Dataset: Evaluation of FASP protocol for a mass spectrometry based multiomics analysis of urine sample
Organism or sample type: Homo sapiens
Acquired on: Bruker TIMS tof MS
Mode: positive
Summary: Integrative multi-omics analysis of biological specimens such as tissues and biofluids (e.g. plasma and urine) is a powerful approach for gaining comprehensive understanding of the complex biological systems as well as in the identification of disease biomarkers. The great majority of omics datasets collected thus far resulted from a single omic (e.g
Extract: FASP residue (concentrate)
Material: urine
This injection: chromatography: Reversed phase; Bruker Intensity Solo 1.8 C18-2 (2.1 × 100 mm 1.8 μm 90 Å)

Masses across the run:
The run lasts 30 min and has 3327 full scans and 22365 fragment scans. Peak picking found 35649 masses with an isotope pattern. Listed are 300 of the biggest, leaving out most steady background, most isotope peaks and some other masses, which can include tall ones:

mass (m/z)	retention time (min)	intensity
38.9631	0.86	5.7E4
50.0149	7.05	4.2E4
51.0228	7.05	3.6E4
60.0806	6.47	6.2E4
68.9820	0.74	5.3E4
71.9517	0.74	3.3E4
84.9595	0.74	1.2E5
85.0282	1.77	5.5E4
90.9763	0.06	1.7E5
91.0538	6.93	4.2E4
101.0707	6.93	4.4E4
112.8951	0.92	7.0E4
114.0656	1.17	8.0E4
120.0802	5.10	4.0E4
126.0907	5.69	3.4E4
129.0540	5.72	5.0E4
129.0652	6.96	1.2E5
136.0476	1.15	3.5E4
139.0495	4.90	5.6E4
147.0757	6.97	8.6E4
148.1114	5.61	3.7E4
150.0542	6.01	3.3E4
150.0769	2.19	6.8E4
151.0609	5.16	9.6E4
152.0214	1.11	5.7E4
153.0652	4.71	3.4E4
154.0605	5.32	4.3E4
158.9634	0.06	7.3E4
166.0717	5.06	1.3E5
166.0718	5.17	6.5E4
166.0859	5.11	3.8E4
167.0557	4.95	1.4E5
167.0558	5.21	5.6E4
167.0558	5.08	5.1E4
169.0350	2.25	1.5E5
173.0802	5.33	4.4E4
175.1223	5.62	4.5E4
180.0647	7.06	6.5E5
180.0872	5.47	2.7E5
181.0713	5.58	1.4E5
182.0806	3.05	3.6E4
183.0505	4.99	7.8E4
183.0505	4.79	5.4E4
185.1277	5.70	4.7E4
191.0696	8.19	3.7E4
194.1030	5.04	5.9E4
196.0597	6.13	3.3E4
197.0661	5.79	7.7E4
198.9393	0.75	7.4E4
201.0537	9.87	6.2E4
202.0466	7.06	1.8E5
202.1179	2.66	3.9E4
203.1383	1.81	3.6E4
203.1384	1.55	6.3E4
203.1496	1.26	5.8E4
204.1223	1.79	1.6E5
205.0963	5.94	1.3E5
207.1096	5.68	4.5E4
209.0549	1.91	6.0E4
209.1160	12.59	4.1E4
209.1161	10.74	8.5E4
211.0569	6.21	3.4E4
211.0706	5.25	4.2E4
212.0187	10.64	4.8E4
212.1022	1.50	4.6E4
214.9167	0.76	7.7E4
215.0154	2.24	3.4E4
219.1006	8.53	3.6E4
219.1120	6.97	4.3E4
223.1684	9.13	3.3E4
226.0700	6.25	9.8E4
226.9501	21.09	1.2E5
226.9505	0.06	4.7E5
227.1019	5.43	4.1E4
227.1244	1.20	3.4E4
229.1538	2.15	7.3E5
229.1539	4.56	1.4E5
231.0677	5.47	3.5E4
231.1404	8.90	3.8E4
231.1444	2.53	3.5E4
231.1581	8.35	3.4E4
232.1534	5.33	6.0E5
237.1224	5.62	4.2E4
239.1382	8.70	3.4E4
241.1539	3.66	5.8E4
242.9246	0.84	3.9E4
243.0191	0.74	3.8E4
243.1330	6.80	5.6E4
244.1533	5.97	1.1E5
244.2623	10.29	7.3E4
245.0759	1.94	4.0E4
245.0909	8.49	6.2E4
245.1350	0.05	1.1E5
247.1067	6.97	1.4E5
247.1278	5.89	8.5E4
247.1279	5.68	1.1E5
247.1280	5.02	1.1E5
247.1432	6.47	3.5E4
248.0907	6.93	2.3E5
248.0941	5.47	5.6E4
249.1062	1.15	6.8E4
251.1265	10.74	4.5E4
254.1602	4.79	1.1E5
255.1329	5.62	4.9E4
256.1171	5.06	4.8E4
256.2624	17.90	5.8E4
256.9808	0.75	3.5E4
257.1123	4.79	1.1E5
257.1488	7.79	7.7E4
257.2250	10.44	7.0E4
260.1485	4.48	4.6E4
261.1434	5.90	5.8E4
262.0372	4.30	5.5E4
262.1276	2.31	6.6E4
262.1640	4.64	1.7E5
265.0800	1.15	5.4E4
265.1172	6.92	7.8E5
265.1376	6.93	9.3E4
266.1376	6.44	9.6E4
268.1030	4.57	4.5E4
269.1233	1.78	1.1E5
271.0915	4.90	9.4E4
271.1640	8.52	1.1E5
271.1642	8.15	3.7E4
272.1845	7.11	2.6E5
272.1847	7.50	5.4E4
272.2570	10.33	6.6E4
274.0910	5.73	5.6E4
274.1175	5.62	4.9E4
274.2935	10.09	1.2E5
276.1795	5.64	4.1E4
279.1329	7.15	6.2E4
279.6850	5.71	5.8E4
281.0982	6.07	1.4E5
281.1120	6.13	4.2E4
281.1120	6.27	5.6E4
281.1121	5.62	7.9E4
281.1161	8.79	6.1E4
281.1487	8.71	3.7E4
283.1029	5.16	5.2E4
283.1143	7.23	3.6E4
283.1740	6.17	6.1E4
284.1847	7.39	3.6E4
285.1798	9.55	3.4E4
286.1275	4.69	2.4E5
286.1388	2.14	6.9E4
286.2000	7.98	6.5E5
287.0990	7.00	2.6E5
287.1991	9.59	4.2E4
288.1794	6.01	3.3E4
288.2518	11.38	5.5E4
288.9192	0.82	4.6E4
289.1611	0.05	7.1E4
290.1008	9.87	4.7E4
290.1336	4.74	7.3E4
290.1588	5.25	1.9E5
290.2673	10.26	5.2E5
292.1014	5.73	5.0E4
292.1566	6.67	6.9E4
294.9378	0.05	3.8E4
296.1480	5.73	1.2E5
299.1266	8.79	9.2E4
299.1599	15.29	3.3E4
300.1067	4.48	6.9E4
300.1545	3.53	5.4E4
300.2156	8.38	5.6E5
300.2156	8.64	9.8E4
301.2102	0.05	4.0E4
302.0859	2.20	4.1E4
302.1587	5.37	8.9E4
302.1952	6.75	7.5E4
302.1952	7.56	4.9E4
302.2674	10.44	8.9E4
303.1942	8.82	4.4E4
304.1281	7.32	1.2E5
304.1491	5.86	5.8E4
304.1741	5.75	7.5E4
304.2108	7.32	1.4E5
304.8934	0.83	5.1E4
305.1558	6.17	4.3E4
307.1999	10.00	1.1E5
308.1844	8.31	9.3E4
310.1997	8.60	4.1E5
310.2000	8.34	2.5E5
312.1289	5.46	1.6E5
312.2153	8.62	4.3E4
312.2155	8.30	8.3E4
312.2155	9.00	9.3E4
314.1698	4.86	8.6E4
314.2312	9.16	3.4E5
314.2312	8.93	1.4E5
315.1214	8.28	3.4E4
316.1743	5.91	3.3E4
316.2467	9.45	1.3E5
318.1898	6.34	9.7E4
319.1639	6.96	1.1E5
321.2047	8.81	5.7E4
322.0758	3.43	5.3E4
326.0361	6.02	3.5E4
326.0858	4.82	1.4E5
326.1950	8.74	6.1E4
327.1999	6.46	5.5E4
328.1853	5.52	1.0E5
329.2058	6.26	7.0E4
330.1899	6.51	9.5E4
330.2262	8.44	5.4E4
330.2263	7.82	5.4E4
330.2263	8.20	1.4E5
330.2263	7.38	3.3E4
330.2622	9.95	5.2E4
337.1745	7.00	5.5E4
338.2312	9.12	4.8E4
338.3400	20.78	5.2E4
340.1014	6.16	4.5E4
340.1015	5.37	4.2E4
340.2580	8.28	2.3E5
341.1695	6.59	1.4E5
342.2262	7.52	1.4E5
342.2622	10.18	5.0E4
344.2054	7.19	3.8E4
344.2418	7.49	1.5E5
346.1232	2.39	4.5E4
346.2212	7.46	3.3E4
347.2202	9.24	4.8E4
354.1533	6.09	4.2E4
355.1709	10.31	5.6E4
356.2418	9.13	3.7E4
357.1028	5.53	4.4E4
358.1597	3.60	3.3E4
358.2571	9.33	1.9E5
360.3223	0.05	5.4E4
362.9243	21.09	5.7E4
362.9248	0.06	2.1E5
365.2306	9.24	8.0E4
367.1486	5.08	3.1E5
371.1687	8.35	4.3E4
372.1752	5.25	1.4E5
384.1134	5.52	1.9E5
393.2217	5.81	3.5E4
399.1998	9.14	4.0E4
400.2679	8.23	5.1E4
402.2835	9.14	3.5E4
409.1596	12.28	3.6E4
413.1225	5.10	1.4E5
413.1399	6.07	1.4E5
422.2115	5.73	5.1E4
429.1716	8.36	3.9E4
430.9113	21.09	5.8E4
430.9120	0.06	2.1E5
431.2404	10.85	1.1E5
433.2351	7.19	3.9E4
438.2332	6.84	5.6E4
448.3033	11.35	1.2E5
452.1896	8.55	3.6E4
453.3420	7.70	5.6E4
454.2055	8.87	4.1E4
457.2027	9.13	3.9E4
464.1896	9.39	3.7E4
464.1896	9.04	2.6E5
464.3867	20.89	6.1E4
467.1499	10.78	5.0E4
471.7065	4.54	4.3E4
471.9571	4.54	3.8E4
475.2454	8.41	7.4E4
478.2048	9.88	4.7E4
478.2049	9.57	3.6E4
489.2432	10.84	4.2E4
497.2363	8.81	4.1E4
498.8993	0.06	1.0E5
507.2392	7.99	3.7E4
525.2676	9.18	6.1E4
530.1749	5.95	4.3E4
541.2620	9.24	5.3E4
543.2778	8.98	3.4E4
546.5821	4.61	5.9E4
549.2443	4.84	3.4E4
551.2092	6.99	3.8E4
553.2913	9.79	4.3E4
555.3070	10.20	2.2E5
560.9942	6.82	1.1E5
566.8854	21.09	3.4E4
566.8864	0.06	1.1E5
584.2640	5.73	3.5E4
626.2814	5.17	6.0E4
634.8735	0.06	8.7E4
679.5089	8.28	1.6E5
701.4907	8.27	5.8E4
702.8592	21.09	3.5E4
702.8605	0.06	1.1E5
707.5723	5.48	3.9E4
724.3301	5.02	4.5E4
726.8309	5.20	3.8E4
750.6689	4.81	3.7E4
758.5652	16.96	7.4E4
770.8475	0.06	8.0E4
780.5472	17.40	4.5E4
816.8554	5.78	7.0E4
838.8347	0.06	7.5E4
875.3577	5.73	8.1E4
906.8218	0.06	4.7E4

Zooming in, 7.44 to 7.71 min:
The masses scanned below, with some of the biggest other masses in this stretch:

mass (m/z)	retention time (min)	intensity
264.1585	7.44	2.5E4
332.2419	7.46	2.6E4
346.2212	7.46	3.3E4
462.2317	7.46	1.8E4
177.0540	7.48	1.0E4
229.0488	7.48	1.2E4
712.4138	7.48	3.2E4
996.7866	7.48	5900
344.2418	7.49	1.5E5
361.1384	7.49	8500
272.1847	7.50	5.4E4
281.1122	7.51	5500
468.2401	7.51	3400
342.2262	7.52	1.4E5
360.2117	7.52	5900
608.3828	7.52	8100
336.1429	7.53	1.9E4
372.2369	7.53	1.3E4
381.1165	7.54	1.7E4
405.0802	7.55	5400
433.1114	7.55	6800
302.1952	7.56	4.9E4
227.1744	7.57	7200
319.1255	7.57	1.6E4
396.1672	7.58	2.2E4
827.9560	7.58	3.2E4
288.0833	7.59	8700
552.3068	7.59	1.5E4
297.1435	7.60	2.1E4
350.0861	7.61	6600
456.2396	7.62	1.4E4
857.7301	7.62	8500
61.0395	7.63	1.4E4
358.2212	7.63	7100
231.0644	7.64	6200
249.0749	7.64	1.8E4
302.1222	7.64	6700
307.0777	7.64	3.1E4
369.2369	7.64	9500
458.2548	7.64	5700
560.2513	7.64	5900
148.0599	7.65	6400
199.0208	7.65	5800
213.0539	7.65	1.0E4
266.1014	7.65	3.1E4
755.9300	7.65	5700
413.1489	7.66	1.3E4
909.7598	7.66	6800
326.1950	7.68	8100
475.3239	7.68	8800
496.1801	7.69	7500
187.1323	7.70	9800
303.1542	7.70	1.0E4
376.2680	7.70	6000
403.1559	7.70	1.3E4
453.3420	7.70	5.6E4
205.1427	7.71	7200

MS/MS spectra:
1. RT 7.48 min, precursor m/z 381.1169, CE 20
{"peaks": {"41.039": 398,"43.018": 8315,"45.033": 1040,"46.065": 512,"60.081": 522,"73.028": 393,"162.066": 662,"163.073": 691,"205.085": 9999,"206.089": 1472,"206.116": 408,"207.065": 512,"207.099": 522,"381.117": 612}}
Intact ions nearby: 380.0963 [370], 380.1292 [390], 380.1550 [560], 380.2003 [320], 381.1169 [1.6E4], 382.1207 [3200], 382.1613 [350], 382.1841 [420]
Neutral losses: C6H8O6 to 205.085. By mass alone: 60.081 C3H10N+, 46.065 C2H8N+, 45.033 C2H5O+, 43.018 C2H3O+.

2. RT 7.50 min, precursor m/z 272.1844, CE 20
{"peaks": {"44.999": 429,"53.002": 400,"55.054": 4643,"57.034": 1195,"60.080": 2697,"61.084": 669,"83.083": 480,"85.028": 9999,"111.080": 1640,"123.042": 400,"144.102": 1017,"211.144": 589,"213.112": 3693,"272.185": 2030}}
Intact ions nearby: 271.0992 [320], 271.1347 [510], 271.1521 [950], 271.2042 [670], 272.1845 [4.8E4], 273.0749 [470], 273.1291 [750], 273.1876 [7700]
[M+H]+ of CAR 7:1, C14H25NO4 (rule-based lipid annotation).
Annotated peaks:
  53.002 C3HO+
  55.054 C4H7+
  57.034 C3H5O+
  60.080 C3H10N+
  85.028 C4H5O2+
  111.080 C7H11O+
  144.102 C7H14NO2+
  213.112 C11H17O4+
  272.185 precursor

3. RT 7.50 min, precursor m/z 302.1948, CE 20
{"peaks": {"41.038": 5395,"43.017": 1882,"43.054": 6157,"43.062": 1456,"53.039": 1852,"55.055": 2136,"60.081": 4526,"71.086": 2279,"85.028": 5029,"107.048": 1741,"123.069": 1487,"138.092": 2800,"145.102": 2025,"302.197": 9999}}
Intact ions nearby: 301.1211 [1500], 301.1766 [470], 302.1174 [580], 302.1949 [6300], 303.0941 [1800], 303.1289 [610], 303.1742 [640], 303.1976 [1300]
CAR 8:1;O, C15H27NO5, [M+H]+; acylcarnitine by its class-specific fragments. Only the carbons, unsaturation and extra oxygens of the chain are known.
Annotated peaks:
  41.038 C3H5+
  43.017 C2H3O+
  43.054 C3H7+
  53.039 C4H5+
  55.055 C4H7+
  60.081 C3H10N+
  71.086 C5H11+
  85.028 C4H5O2+
  107.048 C7H7O+
  138.092 C8H12NO+
  145.102 C11H13+
  302.197 precursor

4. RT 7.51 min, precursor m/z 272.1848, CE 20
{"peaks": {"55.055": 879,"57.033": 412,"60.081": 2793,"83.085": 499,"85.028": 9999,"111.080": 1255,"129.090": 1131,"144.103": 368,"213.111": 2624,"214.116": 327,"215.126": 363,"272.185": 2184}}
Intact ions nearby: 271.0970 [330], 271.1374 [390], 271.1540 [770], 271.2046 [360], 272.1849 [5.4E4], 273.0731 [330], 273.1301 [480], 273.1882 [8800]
Fragments are those of a acylcarnitine. Mass fits CAR 7:1, C14H25NO4, as [M+H]+. The chain is known only by its carbons and double bonds.
Annotated peaks:
  55.055 C4H7+
  57.033 C3H5O+
  60.081 C3H10N+
  83.085 C6H11+
  85.028 C4H5O2+
  111.080 C7H11O+
  129.090 C7H13O2+
  213.111 C11H17O4+
  272.185 precursor

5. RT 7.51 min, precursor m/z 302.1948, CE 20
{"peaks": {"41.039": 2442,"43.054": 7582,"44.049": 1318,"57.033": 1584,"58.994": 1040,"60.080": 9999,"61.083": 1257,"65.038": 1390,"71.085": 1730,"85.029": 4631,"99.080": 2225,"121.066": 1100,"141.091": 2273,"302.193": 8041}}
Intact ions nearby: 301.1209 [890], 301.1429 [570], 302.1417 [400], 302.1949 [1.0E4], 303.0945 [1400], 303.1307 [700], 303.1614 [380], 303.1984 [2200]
acylcarnitine; CAR 8:1;O; C15H27NO5; [M+H]+. Only the carbons, unsaturation and extra oxygens of the chain are known.
Annotated peaks:
  41.039 C3H5+
  43.054 C3H7+
  44.049 C2H6N+
  57.033 C3H5O+
  60.080 C3H10N+
  65.038 C5H5+
  71.085 C5H11+
  85.029 C4H5O2+
  99.080 C6H11O+
  141.091 C8H13O2+
  302.193 precursor

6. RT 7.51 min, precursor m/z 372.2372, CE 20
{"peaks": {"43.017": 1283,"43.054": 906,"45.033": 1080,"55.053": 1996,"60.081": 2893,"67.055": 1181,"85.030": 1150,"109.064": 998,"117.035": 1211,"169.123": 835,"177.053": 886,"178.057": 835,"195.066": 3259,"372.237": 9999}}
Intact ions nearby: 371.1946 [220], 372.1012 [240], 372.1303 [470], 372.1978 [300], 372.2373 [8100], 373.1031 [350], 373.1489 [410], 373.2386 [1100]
By mass alone: 60.081 C3H10N+, 45.033 C2H5O+, 43.054 C3H7+.

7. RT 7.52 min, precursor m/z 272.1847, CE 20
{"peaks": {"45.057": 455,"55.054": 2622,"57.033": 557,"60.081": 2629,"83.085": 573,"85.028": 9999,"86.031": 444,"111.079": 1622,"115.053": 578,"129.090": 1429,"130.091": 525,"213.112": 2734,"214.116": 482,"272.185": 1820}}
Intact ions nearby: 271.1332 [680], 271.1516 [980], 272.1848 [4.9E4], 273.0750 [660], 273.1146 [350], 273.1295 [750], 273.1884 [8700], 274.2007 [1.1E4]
acylcarnitine; CAR 7:1; C14H25NO4; [M+H]+. Double-bond position and branching are not determined.
Annotated peaks:
  55.054 C4H7+
  57.033 C3H5O+
  60.081 C3H10N+
  83.085 C6H11+
  85.028 C4H5O2+
  111.079 C7H11O+
  115.053 C9H7+
  129.090 C7H13O2+
  213.112 C11H17O4+
  272.185 precursor

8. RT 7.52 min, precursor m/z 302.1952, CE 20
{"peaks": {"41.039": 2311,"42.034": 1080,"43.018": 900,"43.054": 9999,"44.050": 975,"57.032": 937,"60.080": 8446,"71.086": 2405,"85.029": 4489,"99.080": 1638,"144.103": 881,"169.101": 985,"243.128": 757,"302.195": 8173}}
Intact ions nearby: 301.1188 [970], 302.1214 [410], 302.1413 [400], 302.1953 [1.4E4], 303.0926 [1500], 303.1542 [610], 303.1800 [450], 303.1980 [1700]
acylcarnitine; CAR 8:1;O; C15H27NO5; [M+H]+.
Annotated peaks:
  41.039 C3H5+
  42.034 C2H4N+
  43.018 C2H3O+
  43.054 C3H7+
  44.050 C2H6N+
  57.032 C3H5O+
  60.080 C3H10N+
  85.029 C4H5O2+
  99.080 C6H11O+
  169.101 C13H13+
  302.195 precursor

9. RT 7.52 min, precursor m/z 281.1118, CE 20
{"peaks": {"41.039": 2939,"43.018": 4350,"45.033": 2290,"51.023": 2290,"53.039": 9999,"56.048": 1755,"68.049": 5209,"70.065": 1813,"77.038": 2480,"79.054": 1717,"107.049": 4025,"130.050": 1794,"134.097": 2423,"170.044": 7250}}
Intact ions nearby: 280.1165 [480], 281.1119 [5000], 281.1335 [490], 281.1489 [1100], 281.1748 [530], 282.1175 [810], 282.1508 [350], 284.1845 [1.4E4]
Tentative composition C13H17N2O5+.
Annotated peaks:
  41.039 C3H5+
  43.018 C2H3O+
  45.033 C2H5O+
  51.023 C4H3+
  53.039 C4H5+
  68.049 C4H6N+
  70.065 C4H8N+
  77.038 C6H5+
  79.054 C6H7+
  107.049 C7H7O+
  130.050 C5H8NO3+
  170.044 C7H8NO4+

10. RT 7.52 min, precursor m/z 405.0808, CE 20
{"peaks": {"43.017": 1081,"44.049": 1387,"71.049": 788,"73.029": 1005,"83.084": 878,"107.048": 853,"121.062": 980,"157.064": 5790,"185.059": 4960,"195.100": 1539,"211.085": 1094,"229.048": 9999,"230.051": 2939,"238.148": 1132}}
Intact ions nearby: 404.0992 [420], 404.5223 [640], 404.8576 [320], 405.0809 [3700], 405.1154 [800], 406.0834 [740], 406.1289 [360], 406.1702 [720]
C19H17O10+; most likely C19H16O10 as [M+H]+. No structure assigned. A better scan would help confirm this.
Candidates for C19H16O10 [M+H]+, with the chance of each:
  O=C(O)C1OC(Oc2ccc3c(c2)oc(=O)c2cc(O)ccc23)C(O)C(O)C1O, p=0.09
  O=C(O)C1OC(Oc2ccc3c(c2)oc(=O)c2ccc(O)cc23)C(O)C(O)C1O, p=0.07
  O=C(O)C1OC(Oc2ccc3c(=O)oc4cc(O)ccc4c3c2)C(O)C(O)C1O, p=0.07
  urolithin A 8-O-glucuronide, O=C(O)C1OC(Oc2ccc3c(c2)c(=O)oc2cc(O)ccc23)C(O)C(O)C1O, p=0.04
  something else, p=0.73
Annotated peaks:
  43.017 C2H3O+
  71.049 C4H7O+
  157.064 C11H9O+
  185.059 C12H9O2+
  229.048 C13H9O4+

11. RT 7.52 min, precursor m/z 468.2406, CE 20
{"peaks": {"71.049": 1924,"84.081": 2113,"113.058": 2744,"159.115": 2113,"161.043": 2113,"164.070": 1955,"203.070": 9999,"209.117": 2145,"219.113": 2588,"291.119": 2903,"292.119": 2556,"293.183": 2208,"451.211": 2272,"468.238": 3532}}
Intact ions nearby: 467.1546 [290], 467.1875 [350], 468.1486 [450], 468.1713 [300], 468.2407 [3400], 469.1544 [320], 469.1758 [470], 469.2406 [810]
By mass alone: 71.049 C4H7O+.

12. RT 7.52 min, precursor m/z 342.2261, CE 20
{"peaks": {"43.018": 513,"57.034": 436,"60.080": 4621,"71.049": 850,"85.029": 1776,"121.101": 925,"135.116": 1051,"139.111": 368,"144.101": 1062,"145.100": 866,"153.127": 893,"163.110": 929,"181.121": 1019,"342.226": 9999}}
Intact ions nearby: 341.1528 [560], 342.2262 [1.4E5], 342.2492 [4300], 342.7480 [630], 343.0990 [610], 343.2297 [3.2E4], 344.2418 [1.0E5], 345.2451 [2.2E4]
Tentative composition C18H32NO5+.
Annotated peaks:
  43.018 C2H3O+
  57.034 C3H5O+
  60.080 C3H10N+
  71.049 C4H7O+
  85.029 C4H5O2+
  121.101 C9H13+
  135.116 C10H15+
  139.111 C9H15O+
  144.101 C7H14NO2+
  153.127 C10H17O+
  181.121 C11H17O2+
  342.226 precursor

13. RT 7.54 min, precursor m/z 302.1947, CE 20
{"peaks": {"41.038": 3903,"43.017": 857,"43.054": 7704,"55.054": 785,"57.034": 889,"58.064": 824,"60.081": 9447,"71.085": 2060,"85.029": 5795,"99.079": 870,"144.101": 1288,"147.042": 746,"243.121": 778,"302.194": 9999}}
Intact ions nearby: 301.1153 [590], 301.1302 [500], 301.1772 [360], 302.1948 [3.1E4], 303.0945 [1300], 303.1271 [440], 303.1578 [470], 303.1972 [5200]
[M+H]+ of CAR 8:1;O, C15H27NO5 (rule-based lipid annotation).
Annotated peaks:
  41.038 C3H5+
  43.017 C2H3O+
  43.054 C3H7+
  55.054 C4H7+
  57.034 C3H5O+
  58.064 C3H8N+
  60.081 C3H10N+
  71.085 C5H11+
  85.029 C4H5O2+
  99.079 C6H11O+
  144.101 C7H14NO2+
  243.121 C12H19O5+
  302.194 precursor

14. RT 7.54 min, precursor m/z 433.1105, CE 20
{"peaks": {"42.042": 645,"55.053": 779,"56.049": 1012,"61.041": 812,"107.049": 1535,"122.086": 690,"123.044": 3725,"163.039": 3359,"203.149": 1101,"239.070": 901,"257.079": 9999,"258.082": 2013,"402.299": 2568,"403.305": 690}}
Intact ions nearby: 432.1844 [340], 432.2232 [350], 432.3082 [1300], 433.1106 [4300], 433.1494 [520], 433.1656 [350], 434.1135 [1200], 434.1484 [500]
Composition C21H21O10+; not identified further.
Annotated peaks:
  55.053 C4H7+
  107.049 C7H7O+
  123.044 C7H7O2+
  257.079 C15H13O4+

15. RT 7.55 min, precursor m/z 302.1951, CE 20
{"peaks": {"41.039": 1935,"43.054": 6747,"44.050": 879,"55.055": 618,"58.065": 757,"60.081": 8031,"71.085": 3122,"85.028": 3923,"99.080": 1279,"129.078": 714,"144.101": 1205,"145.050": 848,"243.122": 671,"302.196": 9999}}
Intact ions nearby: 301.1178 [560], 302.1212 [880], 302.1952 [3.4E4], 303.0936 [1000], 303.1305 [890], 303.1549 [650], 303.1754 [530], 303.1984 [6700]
Level 3: CAR 8:1;O | C15H27NO5 | [M+H]+.
Annotated peaks:
  41.039 C3H5+
  43.054 C3H7+
  44.050 C2H6N+
  55.055 C4H7+
  58.065 C3H8N+
  60.081 C3H10N+
  71.085 C5H11+
  85.028 C4H5O2+
  99.080 C6H11O+
  144.101 C7H14NO2+
  145.050 C6H9O4+
  243.122 C12H19O5+
  302.196 precursor

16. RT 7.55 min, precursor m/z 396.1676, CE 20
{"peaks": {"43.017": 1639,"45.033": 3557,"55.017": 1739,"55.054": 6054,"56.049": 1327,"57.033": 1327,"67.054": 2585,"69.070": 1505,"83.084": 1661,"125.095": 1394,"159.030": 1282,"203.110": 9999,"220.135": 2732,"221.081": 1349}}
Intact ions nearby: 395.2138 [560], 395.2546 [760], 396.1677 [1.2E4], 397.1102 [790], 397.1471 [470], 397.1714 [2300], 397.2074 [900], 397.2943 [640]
Neutral losses: C6H8O6 to 220.135. By mass alone: 69.070 C5H9+, 67.054 C5H7+, 57.033 C3H5O+, 56.049 C3H6N+, 55.054 C4H7+, 55.017 C3H3O+, 45.033 C2H5O+, 43.017 C2H3O+.

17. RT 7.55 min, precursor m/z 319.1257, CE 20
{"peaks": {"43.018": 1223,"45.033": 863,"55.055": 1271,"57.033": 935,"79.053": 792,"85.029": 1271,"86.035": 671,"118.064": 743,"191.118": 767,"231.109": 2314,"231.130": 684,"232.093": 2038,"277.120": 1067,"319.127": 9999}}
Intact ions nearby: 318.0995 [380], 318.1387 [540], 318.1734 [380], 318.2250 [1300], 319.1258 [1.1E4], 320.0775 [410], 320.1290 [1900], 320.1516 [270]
C14H20N2NaO5+; most likely C14H20N2O5 as [M+Na]+. No structure assigned. Another ion of the same compound would help confirm this.
Annotated peaks:
  43.018 C2H3O+
  45.033 C2H5O+
  55.055 C4H7+
  57.033 C3H5O+
  231.109 C11H16N2NaO2+
  232.093 C11H15NNaO3+
  319.127 precursor

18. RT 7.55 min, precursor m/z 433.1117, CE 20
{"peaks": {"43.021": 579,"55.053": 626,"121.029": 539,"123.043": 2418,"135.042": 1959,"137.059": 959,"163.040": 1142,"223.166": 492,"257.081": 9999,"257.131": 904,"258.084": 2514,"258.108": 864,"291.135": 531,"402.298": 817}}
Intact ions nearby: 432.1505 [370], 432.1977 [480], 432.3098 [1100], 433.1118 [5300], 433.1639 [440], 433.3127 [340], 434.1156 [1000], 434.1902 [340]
Tentative composition C21H21O10+.
Annotated peaks:
  121.029 C7H5O2+
  123.043 C7H7O2+
  137.059 C8H9O2+
  257.081 C15H13O4+

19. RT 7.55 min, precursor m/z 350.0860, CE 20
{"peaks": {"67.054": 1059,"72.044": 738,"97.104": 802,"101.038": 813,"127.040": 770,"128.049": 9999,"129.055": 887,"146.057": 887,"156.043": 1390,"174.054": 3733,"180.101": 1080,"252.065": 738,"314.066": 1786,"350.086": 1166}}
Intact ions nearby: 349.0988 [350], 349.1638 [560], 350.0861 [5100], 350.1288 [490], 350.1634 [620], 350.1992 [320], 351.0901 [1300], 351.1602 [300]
Tentative composition C16H16NO8+.
Annotated peaks:
  67.054 C5H7+
  72.044 C3H6NO+
  101.038 C8H5+
  128.049 C9H6N+
  156.043 C10H6NO+
  174.054 C10H8NO2+
  252.065 C15H10NO3+
  314.066 C16H12NO6+
  350.086 precursor

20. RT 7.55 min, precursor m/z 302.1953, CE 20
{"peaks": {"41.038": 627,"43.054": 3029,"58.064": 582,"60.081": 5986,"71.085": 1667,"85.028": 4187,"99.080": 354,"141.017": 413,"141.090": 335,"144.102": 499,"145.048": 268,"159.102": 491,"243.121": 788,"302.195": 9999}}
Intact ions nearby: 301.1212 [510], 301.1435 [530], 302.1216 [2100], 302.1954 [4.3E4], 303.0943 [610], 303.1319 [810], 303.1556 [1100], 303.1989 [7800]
acylcarnitine; CAR 8:1;O; C15H27NO5; [M+H]+.
Annotated peaks:
  41.038 C3H5+
  43.054 C3H7+
  58.064 C3H8N+
  60.081 C3H10N+
  71.085 C5H11+
  85.028 C4H5O2+
  99.080 C6H11O+
  141.017 C6H5O4+
  141.090 C8H13O2+
  144.102 C7H14NO2+
  159.102 C8H15O3+
  243.121 C12H19O5+
  302.195 precursor

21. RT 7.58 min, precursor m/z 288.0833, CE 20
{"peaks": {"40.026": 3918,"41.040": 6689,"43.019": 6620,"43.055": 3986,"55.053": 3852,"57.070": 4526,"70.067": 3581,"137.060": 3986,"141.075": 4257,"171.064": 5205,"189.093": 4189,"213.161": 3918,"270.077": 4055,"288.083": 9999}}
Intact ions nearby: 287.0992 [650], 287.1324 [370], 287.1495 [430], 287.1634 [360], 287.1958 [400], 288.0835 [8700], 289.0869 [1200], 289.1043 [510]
Composition C13H15NNaO5+; not identified further. Another ion of the same compound would help confirm this.

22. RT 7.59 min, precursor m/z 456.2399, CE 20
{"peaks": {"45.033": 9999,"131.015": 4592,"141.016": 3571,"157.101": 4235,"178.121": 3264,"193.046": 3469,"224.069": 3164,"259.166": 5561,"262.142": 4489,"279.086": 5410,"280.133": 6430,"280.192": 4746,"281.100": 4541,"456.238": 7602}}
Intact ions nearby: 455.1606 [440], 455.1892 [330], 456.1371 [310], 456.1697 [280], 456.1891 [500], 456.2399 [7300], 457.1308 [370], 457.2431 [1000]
By mass alone: 157.101 C12H13+, 45.033 C2H5O+.

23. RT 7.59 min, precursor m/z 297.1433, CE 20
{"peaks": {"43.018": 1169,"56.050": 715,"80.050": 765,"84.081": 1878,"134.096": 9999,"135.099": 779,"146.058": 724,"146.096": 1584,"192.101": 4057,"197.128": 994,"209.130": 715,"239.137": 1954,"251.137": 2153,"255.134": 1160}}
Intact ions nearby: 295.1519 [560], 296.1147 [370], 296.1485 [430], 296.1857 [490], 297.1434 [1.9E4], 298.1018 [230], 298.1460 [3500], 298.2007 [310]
Appears at about the same time as scan 17, and together they fit one molecule, C14H20N2O5, as [M+Na]+ there and [M+H]+ here. The ion is then C14H21N2O5+.
Candidates for C14H20N2O5 [M+H]+, with the chance of each:
  CC(=O)NC(CCCCn1cccc1C(=O)CO)C(=O)O (in silico), p=0.11
  CC(=O)NC(CCCCn1c(C=O)ccc1CO)C(=O)O (in silico), p=0.03
  something else, p=0.86
Annotated peaks:
  43.018 C2H3O+
  56.050 C3H6N+
  80.050 C5H6N+
  84.081 C5H10N+
  134.096 C9H12N+
  146.096 C10H12N+
  192.101 C11H14NO2+
  197.128 C10H17N2O2+
  239.137 C12H19N2O3+
  251.137 C13H19N2O3+
  255.134 C12H19N2O4+

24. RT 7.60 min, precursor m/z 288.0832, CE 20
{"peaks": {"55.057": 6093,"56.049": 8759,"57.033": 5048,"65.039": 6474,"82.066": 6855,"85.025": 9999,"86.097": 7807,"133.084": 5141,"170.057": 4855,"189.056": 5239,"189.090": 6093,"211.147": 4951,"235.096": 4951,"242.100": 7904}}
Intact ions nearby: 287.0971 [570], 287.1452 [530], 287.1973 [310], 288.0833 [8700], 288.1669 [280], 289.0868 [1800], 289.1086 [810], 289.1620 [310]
Tentatively N-Phenylacetylglutamic acid, O=C(O)CCC(NC(=O)Cc1ccccc1)C(=O)O or a related isomer (C13H15NO5, [M+Na]+). Another ion of the same compound would help confirm this.
Annotated peaks:
  56.049 C3H6N+
  57.033 C3H5O+
  65.039 C5H5+
  82.066 C5H8N+
  85.025 C2H6NaO2+
  86.097 C5H12N+
  170.057 C9H9NNaO+
  189.090 C12H13O2+
  235.096 C13H15O4+

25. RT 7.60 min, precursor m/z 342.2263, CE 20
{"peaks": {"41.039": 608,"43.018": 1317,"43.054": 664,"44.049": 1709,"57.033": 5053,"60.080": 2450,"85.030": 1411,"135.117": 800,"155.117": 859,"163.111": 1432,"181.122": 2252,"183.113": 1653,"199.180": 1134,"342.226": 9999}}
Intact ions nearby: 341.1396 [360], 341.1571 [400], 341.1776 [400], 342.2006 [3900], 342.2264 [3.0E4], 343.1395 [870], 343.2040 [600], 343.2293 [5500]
Tentative composition C18H32NO5+.
Annotated peaks:
  41.039 C3H5+
  43.018 C2H3O+
  43.054 C3H7+
  44.049 C2H6N+
  57.033 C3H5O+
  60.080 C3H10N+
  135.117 C10H15+
  163.111 C11H15O+
  181.122 C11H17O2+
  342.226 precursor

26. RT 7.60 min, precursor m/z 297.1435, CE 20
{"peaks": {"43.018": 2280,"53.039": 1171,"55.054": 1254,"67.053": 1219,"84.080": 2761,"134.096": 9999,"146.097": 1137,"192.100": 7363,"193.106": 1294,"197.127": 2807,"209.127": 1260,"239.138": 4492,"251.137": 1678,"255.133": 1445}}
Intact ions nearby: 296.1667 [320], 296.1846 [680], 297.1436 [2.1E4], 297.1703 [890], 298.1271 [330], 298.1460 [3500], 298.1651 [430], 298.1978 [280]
Elutes with scan 17, and the two masses fit one molecule, C14H20N2O5, as [M+Na]+ there and [M+H]+ here. The ion is then C14H21N2O5+.
Annotated peaks:
  43.018 C2H3O+
  53.039 C4H5+
  55.054 C4H7+
  67.053 C5H7+
  84.080 C5H10N+
  134.096 C9H12N+
  146.097 C10H12N+
  192.100 C11H14NO2+
  197.127 C10H17N2O2+
  209.127 C11H17N2O2+
  239.138 C12H19N2O3+
  251.137 C13H19N2O3+
  255.133 C12H19N2O4+

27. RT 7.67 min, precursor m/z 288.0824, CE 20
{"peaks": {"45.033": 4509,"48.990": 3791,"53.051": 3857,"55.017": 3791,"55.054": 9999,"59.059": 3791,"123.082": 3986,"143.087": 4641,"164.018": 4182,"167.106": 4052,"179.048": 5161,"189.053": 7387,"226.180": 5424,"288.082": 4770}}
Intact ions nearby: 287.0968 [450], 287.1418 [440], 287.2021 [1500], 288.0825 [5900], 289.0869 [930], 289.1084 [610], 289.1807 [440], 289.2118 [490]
Tentative composition C13H15NNaO5+. Another ion of the same compound would help confirm this.

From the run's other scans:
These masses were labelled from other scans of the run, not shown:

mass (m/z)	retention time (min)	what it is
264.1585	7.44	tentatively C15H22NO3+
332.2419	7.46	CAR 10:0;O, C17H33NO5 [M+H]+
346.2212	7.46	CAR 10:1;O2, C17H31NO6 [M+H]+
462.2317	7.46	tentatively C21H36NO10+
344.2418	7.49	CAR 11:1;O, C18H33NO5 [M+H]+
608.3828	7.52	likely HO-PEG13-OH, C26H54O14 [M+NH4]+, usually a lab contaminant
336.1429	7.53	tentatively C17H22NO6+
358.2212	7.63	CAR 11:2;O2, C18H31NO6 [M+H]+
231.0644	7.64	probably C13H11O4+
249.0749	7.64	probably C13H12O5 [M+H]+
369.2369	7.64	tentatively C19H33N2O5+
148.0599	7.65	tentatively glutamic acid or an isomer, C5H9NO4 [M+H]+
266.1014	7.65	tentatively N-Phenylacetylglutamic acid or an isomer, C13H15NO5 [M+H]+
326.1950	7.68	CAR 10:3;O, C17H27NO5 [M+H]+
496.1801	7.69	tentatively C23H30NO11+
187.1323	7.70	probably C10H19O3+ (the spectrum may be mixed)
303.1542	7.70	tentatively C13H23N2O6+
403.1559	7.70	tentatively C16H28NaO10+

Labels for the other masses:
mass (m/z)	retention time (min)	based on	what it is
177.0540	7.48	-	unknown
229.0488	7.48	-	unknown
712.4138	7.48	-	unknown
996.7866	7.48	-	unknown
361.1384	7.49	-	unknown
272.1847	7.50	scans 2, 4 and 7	CAR 7:1, C14H25NO4 [M+H]+
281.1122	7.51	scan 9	tentatively C13H17N2O5+
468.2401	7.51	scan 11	unknown
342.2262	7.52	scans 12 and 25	tentatively C18H32NO5+
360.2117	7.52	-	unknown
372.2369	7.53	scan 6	unknown
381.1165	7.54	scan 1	unknown
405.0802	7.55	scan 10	probably C19H16O10 [M+H]+
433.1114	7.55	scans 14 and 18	C21H21O10+
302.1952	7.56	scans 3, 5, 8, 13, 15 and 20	CAR 8:1;O, C15H27NO5 [M+H]+
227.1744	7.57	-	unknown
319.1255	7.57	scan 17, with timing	probably [M+Na]+ of the molecule that gives 297.1435 (C14H20N2O5)
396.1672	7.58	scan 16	unknown
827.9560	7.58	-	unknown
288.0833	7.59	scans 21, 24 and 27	tentatively N-Phenylacetylglutamic acid or an isomer, C13H15NO5 [M+Na]+
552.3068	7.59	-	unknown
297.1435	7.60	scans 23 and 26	probably C14H20N2O5 [M+H]+
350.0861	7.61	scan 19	tentatively C16H16NO8+
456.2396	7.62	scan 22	unknown
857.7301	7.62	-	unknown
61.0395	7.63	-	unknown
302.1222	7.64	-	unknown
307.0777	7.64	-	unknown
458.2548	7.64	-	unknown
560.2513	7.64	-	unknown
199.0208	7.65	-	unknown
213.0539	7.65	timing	probably [M+H-2H2O]+ of the molecule that gives 249.0749 (C13H12O5)
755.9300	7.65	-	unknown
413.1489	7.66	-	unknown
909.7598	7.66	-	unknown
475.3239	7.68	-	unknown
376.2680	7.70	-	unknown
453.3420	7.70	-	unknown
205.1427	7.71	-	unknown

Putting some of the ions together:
- At 7.60 min, 2 masses probably come from one molecule, C14H20N2O5: 297.1435 [M+H]+ and 319.1255 [M+Na]+.
- At 7.64 min, 2 masses probably come from one molecule, C13H12O5: 249.0749 [M+H]+ and 213.0539 [M+H-2H2O]+.